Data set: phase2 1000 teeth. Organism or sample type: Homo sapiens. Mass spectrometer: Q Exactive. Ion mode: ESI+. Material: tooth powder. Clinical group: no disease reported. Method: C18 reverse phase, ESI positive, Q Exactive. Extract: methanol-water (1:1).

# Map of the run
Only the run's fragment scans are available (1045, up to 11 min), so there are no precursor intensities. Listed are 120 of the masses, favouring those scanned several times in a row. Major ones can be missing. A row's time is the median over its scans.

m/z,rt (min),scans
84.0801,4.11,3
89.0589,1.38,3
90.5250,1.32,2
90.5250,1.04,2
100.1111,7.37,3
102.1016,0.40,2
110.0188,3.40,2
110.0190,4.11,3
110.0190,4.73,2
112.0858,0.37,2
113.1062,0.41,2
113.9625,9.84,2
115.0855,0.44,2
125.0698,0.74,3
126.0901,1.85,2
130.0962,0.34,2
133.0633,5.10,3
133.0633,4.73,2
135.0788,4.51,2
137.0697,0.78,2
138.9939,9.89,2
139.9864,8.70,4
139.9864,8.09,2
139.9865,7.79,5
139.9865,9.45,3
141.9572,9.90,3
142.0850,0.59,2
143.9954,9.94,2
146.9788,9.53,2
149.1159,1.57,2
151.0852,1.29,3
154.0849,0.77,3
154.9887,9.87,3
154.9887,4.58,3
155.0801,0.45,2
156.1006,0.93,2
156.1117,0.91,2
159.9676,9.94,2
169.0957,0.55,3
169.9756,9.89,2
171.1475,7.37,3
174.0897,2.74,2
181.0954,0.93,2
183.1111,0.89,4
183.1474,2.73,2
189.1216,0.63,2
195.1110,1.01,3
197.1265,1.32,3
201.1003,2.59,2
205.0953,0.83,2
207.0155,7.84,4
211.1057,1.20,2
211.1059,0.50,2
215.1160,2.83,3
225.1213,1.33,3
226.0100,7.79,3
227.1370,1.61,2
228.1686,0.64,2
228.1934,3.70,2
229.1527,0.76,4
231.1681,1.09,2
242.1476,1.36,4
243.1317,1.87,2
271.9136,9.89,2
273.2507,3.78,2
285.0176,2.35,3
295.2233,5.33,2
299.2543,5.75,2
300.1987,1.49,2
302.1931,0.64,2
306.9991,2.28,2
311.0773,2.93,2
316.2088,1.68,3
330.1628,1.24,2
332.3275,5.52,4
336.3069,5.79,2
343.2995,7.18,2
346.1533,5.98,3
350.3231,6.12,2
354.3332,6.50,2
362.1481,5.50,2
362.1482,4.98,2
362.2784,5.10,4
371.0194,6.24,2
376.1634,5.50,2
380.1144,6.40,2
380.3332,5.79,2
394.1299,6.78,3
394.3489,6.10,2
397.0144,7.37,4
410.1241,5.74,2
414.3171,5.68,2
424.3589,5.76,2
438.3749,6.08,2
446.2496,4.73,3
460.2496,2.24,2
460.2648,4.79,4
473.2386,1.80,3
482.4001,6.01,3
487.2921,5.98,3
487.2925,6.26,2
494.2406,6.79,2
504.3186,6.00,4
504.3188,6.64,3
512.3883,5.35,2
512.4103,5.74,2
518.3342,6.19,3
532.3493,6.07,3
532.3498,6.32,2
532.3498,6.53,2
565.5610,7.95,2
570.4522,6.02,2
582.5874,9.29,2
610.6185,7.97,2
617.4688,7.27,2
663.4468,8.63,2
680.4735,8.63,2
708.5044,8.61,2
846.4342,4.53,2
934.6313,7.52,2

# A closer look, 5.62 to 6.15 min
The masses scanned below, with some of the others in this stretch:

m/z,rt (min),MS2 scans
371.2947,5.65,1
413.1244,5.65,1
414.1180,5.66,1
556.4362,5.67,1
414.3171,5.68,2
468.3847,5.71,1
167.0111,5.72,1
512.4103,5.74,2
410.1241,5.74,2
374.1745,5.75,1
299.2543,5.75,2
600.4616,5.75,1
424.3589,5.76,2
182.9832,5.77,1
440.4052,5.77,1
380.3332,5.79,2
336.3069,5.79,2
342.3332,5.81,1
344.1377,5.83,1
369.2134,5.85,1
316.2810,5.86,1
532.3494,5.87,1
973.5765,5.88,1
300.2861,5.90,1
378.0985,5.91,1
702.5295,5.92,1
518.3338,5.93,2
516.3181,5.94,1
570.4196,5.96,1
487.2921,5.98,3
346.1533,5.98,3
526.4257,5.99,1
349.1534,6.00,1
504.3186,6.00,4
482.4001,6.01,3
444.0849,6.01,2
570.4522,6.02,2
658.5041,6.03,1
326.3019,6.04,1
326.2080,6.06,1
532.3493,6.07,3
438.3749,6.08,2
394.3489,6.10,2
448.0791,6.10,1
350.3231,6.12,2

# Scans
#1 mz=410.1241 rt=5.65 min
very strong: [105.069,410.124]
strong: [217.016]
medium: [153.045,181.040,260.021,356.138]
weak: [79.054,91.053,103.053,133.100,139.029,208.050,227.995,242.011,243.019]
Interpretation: Likely formula C21H25Cl2NO3 ([M+H]+, ion C21H26Cl2NO3+). Estimated probability 0.87.
Peaks:
  m/z 105.069 C8H9+
  m/z 153.045 C9H10Cl+
  m/z 181.040 C10H10ClO+
  m/z 217.016 C10H11Cl2O+
  m/z 260.021 C11H12Cl2NO2+
  m/z 356.138 C21H23ClNO2+
  m/z 410.124 precursor

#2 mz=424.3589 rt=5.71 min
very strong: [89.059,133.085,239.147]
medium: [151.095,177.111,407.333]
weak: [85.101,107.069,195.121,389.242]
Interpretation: [M+NH4]+ of C22H46O6; probably Laureth-5, CCCCCCCCCCCCOCCOCCOCCOCCOCCO or a near isomer. Estimated probability 0.80. Likely class: Organooxygen compounds.
Peaks:
  m/z 151.095 C6H15O4+
  m/z 195.121 C8H19O5+
  m/z 239.147 C10H23O6+
  m/z 407.333 C22H47O6+ loss of NH3

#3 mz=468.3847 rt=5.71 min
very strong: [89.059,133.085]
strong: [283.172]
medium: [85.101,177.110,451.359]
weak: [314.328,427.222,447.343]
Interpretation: Likely formula C24H50O7 ([M+NH4]+, ion C24H54NO7+). Estimated probability 0.84. Likely class: Organooxygen compounds.
Peaks:
  m/z 85.101 C6H13+
  m/z 283.172 C12H27O7+
  m/z 451.359 C24H51O7+ loss of NH3
Candidates for C24H50O7 [M+NH4]+, with the chance of each:
  38% Hexaethylene glycol monododecyl ether, CCCCCCCCCCCCOCCOCCOCCOCCOCCOCCO
  5% CCCCCCCCCCC(C)OCCOCCOCCOCCOCCOCCO (in silico)
  57% none of these

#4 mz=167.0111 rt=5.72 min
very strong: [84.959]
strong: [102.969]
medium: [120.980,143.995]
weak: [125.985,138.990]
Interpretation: Reads as inorganic or metal-containing ion. Estimated probability 0.80.

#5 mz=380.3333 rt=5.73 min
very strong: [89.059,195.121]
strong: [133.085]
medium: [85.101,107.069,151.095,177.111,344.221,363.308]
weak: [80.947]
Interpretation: [M+NH4]+ of C20H42O5; a weak lead is 3,6,9,12-Tetraoxatetracosan-1-ol, CCCCCCCCCCCCOCCOCCOCCOCCO or something close to it. Estimated probability 0.68. Likely class: Organooxygen compounds.
Peaks:
  m/z 85.101 C6H13+
  m/z 107.069 C4H11O3+
  m/z 151.095 C6H15O4+
  m/z 195.121 C8H19O5+
  m/z 363.308 C20H43O5+ loss of NH3

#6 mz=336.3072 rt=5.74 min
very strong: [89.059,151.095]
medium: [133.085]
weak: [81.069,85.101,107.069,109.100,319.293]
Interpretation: [M+NH4]+ of C18H38O4; probably Triethylene Glycol Monododecyl Ether, CCCCCCCCCCCCOCCOCCOCCO or a near isomer. Estimated probability 0.71. Likely class: Organooxygen compounds.
Peaks:
  m/z 107.069 C4H11O3+
  m/z 151.095 C6H15O4+

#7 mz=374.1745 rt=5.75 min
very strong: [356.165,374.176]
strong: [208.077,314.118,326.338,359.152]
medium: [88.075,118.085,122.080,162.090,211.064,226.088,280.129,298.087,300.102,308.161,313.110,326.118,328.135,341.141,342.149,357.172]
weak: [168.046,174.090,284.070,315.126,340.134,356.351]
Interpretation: Ion formula C21H28NO3S+; adduct and structure open. This scan alone may not settle the call. Estimated probability 0.94.
Peaks:
  m/z 88.075 C4H10NO+
  m/z 118.085 C5H12NO2+
  m/z 122.080 C4H12NO3+
  m/z 162.090 C10H12NO+
  m/z 168.046 C8H10NOS+
  m/z 174.090 C11H12NO+
  m/z 208.077 C11H14NOS+
  m/z 226.088 C11H16NO2S+
  m/z 280.129 C18H18NO2+
  m/z 300.102 C17H18NO2S+ loss of C4H10O
  m/z 308.161 C20H22NO2+
  m/z 313.110 C18H19NO2S+•
  m/z 314.118 C18H20NO2S+ loss of C3H8O
  m/z 326.118 C19H20NO2S+
  m/z 328.135 C19H22NO2S+ loss of C2H6O
  m/z 340.134 C20H22NO2S+
  m/z 341.141 C20H23NO2S+•
  m/z 342.149 C20H24NO2S+ loss of CH4O
  m/z 356.165 C21H26NO2S+ loss of H2O
  m/z 359.152 C20H25NO3S+•
  m/z 374.176 precursor

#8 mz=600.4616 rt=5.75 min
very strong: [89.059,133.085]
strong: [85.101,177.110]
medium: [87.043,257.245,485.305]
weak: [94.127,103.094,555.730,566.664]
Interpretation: [M+NH4]+ of C30H62O10; probably Polidocanol, CCCCCCCCCCCCOCCOCCOCCOCCOCCOCCOCCOCCOCCO or a near isomer. Estimated probability 0.84. Likely class: Organooxygen compounds.
Peaks:
  m/z 85.101 C6H13+
  m/z 87.043 C4H7O2+
  m/z 89.059 C4H9O2+
  m/z 133.085 C6H13O3+
  m/z 177.110 C8H17O4+
  m/z 257.245 C16H33O2+

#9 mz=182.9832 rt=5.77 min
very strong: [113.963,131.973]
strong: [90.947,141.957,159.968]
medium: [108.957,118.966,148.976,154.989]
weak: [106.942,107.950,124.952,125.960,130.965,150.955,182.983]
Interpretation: Reads as inorganic or metal-containing ion. Estimated probability 0.80.

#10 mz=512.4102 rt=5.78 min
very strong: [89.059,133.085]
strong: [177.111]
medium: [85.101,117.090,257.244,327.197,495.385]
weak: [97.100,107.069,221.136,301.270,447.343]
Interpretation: [M+NH4]+ of C26H54O8; probably Dodecylheptaglycol, CCCCCCCCCCCCOCCOCCOCCOCCOCCOCCOCCO or a near isomer. Estimated probability 0.70. Likely class: Organooxygen compounds.
Peaks:
  m/z 85.101 C6H13+
  m/z 89.059 C4H9O2+
  m/z 117.090 C6H13O2+
  m/z 133.085 C6H13O3+
  m/z 177.111 C8H17O4+
  m/z 257.244 C16H33O2+
  m/z 327.197 C14H31O8+
  m/z 495.385 C26H55O8+ loss of NH3

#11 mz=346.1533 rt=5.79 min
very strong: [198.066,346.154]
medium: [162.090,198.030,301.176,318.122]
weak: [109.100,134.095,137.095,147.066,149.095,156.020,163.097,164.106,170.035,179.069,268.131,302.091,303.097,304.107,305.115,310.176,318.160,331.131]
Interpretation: Likely formula C20H24ClNO2 ([M+H]+, ion C20H25ClNO2+). This scan alone may not settle the call. Estimated probability 0.75.
Peaks:
  m/z 134.095 C9H12N+
  m/z 149.095 C10H13O+
  m/z 156.020 C7H7ClNO+
  m/z 162.090 C10H12NO+
  m/z 198.030 C9H9ClNO2+
  m/z 198.066 C10H13ClNO+
  m/z 302.091 C17H17ClNO2+ loss of C3H8
  m/z 304.107 C17H19ClNO2+ loss of C3H6
  m/z 318.122 C18H21ClNO2+ loss of C2H4
  m/z 346.154 precursor

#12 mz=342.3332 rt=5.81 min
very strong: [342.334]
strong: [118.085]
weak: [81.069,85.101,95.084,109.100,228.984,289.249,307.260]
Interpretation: Ion formula C21H44NO2+; adduct and structure open. Estimated probability 1.00.
Peaks:
  m/z 85.101 C6H13+
  m/z 118.085 C5H12NO2+
  m/z 342.334 precursor

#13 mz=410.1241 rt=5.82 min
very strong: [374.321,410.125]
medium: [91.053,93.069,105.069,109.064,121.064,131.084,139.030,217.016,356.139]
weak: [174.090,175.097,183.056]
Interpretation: Best ion formula, uncertain: C21H26Cl2NO3+. This scan alone may not settle the call.

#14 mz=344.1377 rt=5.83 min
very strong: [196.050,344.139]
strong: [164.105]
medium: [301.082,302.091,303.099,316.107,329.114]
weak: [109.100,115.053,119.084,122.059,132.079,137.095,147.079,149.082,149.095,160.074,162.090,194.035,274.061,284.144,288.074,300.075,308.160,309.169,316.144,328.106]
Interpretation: Neutral losses: C2H4 to 316.107, C3H6 to 302.091. Ranked ion formulas (unconfirmed): C20H23ClNO2+, score 0.50; C19H23NO3P+, score 0.47. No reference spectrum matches.

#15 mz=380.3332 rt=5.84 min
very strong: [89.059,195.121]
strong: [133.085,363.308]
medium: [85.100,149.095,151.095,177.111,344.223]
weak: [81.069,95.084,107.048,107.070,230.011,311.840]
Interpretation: [M+NH4]+ of C20H42O5; probably 3,6,9,12-Tetraoxatetracosan-1-ol, CCCCCCCCCCCCOCCOCCOCCOCCO or a near isomer. Estimated probability 0.82. Likely class: Organooxygen compounds.
Peaks:
  m/z 85.100 C6H13+
  m/z 107.070 C4H11O3+
  m/z 149.095 C10H13O+
  m/z 151.095 C6H15O4+
  m/z 195.121 C8H19O5+
  m/z 363.308 C20H43O5+ loss of NH3

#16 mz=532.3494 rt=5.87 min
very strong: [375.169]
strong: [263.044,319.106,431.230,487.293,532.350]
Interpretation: Neutral losses: C2H7N to 487.293. Ranked ion formulas (unconfirmed): C31H51NO4P+, score 0.27. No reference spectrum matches.

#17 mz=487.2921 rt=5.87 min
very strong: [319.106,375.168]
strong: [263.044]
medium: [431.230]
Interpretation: [M+H]+ of C29H43O4P; best candidate, uncertain: CC(C)(C)c1cc2c(c(C(C)(C)C)c1)OP(=O)(O)Oc1c(cc(C(C)(C)C)cc1C(C)(C)C)C2. Estimated probability 0.54. Likely class: Organic phosphoric acids and derivatives.
Peaks:
  m/z 263.044 C13H12O4P+
  m/z 319.106 C17H20O4P+
  m/z 375.168 C21H28O4P+
  m/z 431.230 C25H36O4P+ loss of C4H8
Candidates for C29H43O4P [M+H]+, with the chance of each:
  54% CC(C)(C)c1cc2c(c(C(C)(C)C)c1)OP(=O)(O)Oc1c(cc(C(C)(C)C)cc1C(C)(C)C)C2
  4% CC(C)(C)c1ccc2c(C(C)(C)C)c1Cc1c(C(C)(C)C)ccc(c1C(C)(C)C)OP(=O)(O)O2
  4% COP1(=O)Oc2c(cc(C(C)(C)C)cc2C(C)(C)C)-c2cc(C(C)(C)C)cc(C(C)(C)C)c2O1
  4% CC(C)(C)c1cc2c(c(C(C)(C)C)c1)Cc1c(cc(C(C)(C)C)cc1C(C)(C)C)OP(=O)(O)O2
  34% none of these

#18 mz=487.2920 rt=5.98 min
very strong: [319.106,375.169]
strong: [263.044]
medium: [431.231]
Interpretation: [M+H]+ of C29H43O4P; best candidate, uncertain: CC(C)(C)c1cc2c(c(C(C)(C)C)c1)OP(=O)(O)Oc1c(cc(C(C)(C)C)cc1C(C)(C)C)C2. Estimated probability 0.54. Likely class: Organic phosphoric acids and derivatives.
Peaks:
  m/z 263.044 C13H12O4P+
  m/z 319.106 C17H20O4P+
  m/z 375.169 C21H28O4P+
  m/z 431.231 C25H36O4P+ loss of C4H8
Candidates for C29H43O4P [M+H]+, with the chance of each:
  54% CC(C)(C)c1cc2c(c(C(C)(C)C)c1)OP(=O)(O)Oc1c(cc(C(C)(C)C)cc1C(C)(C)C)C2
  4% CC(C)(C)c1ccc2c(C(C)(C)C)c1Cc1c(C(C)(C)C)ccc(c1C(C)(C)C)OP(=O)(O)O2
  4% COP1(=O)Oc2c(cc(C(C)(C)C)cc2C(C)(C)C)-c2cc(C(C)(C)C)cc(C(C)(C)C)c2O1
  4% CC(C)(C)c1cc2c(c(C(C)(C)C)c1)Cc1c(cc(C(C)(C)C)cc1C(C)(C)C)OP(=O)(O)O2
  34% none of these

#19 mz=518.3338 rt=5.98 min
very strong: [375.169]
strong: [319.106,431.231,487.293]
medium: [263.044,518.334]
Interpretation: Neutral losses: CH5N to 487.293. Ranked ion formulas (unconfirmed): C30H49NO4P+, score 0.24. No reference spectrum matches.

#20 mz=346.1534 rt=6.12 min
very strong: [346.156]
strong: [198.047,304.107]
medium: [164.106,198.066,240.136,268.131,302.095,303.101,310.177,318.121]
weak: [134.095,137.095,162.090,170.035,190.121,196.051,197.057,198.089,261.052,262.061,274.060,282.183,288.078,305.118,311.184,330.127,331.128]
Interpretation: Likely formula C20H24ClNO2 ([M+H]+, ion C20H25ClNO2+). This scan alone may not settle the call. Estimated probability 0.73.
Peaks:
  m/z 134.095 C9H12N+
  m/z 137.095 C9H13O+
  m/z 162.090 C10H12NO+
  m/z 164.106 C10H14NO+
  m/z 170.035 C8H9ClNO+
  m/z 190.121 C12H16NO+
  m/z 196.051 C10H11ClNO+
  m/z 197.057 C13H9O2+
  m/z 198.066 C10H13ClNO+
  m/z 198.089 C13H12NO+
  m/z 240.136 C16H18NO+
  m/z 262.061 C14H13ClNO2+ loss of C6H12
  m/z 268.131 C17H18NO2+ loss of C3H7Cl
  m/z 274.060 C15H13ClNO2+ loss of C5H12
  m/z 282.183 C19H24NO+ loss of CHClO
  m/z 304.107 C17H19ClNO2+ loss of C3H6
  m/z 310.177 C20H24NO2+ loss of HCl
  m/z 311.184 C20H25NO2+•
  m/z 318.121 C18H21ClNO2+ loss of C2H4
  m/z 346.156 precursor

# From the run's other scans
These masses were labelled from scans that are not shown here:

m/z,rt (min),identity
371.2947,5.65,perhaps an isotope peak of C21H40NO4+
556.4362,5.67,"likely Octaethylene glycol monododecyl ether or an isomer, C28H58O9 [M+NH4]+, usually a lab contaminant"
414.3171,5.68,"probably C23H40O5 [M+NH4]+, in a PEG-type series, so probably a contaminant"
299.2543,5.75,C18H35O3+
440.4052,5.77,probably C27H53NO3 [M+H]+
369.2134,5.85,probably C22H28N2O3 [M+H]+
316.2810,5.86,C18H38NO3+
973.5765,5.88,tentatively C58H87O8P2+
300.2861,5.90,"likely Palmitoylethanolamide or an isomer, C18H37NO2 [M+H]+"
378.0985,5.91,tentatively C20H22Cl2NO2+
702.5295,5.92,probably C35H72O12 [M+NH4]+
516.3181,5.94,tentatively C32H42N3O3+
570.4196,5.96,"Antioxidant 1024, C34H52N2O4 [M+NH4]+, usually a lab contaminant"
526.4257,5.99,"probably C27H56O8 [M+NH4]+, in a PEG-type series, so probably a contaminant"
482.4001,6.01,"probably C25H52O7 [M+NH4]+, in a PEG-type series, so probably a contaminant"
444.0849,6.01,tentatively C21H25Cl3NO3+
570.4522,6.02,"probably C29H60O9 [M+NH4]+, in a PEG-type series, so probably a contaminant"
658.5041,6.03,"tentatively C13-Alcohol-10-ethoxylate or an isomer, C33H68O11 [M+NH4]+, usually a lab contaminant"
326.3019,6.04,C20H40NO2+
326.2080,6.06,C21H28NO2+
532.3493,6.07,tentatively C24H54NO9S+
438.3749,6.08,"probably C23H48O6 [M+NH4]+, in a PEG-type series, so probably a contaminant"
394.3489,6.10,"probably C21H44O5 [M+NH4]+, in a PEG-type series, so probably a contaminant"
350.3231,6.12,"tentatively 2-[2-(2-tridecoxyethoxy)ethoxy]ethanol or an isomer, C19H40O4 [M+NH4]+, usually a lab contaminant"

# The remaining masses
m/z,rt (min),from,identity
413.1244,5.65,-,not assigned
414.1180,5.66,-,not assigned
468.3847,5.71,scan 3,"probably C24H50O7 [M+NH4]+, in a PEG-type series, so probably a contaminant"
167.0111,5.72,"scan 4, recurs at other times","probably an inorganic or metal-containing ion (perhaps background, or a peak's tail)"
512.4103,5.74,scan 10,"likely Dodecylheptaglycol or an isomer, C26H54O8 [M+NH4]+, usually a lab contaminant"
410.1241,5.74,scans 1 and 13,probably C21H25Cl2NO3 [M+H]+
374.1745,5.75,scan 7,probably C21H28NO3S+
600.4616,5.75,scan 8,"likely Polidocanol or an isomer, C30H62O10 [M+NH4]+, usually a lab contaminant"
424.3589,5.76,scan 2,"likely Laureth-5 or an isomer, C22H46O6 [M+NH4]+, usually a lab contaminant"
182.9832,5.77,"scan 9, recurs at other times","probably an inorganic or metal-containing ion (perhaps background, or a peak's tail)"
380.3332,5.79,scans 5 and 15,"likely 3,6,9,12-Tetraoxatetracosan-1-ol or an isomer, C20H42O5 [M+NH4]+, usually a lab contaminant"
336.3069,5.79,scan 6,"likely Triethylene Glycol Monododecyl Ether or an isomer, C18H38O4 [M+NH4]+, usually a lab contaminant"
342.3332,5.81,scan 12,C21H44NO2+
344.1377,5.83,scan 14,not assigned
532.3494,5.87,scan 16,not assigned
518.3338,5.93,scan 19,not assigned
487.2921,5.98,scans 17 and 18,"tentatively CC(C)(C)c1cc2c(c(C(C)(C)C)c1)OP(=O)(O)Oc1c(cc(C(C)(C)C)cc1C(C)(C)C)C2, C29H43O4P [M+H]+, usually a lab contaminant"
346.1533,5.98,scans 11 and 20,probably C20H24ClNO2 [M+H]+
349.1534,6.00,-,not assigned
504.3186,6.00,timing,"probably [M+NH4]+ of the molecule that gives 487.2921 (C29H43O4P), usually a lab contaminant"
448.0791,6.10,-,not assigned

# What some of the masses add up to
- At 5.98 min, 2 masses probably come from one molecule, tentatively CC(C)(C)c1cc2c(c(C(C)(C)C)c1)OP(=O)(O)Oc1c(cc(C(C)(C)C)cc1C(C)(C)C)C2 (C29H43O4P), usually a lab contaminant: 487.2921 [M+H]+ and 504.3186 [M+NH4]+.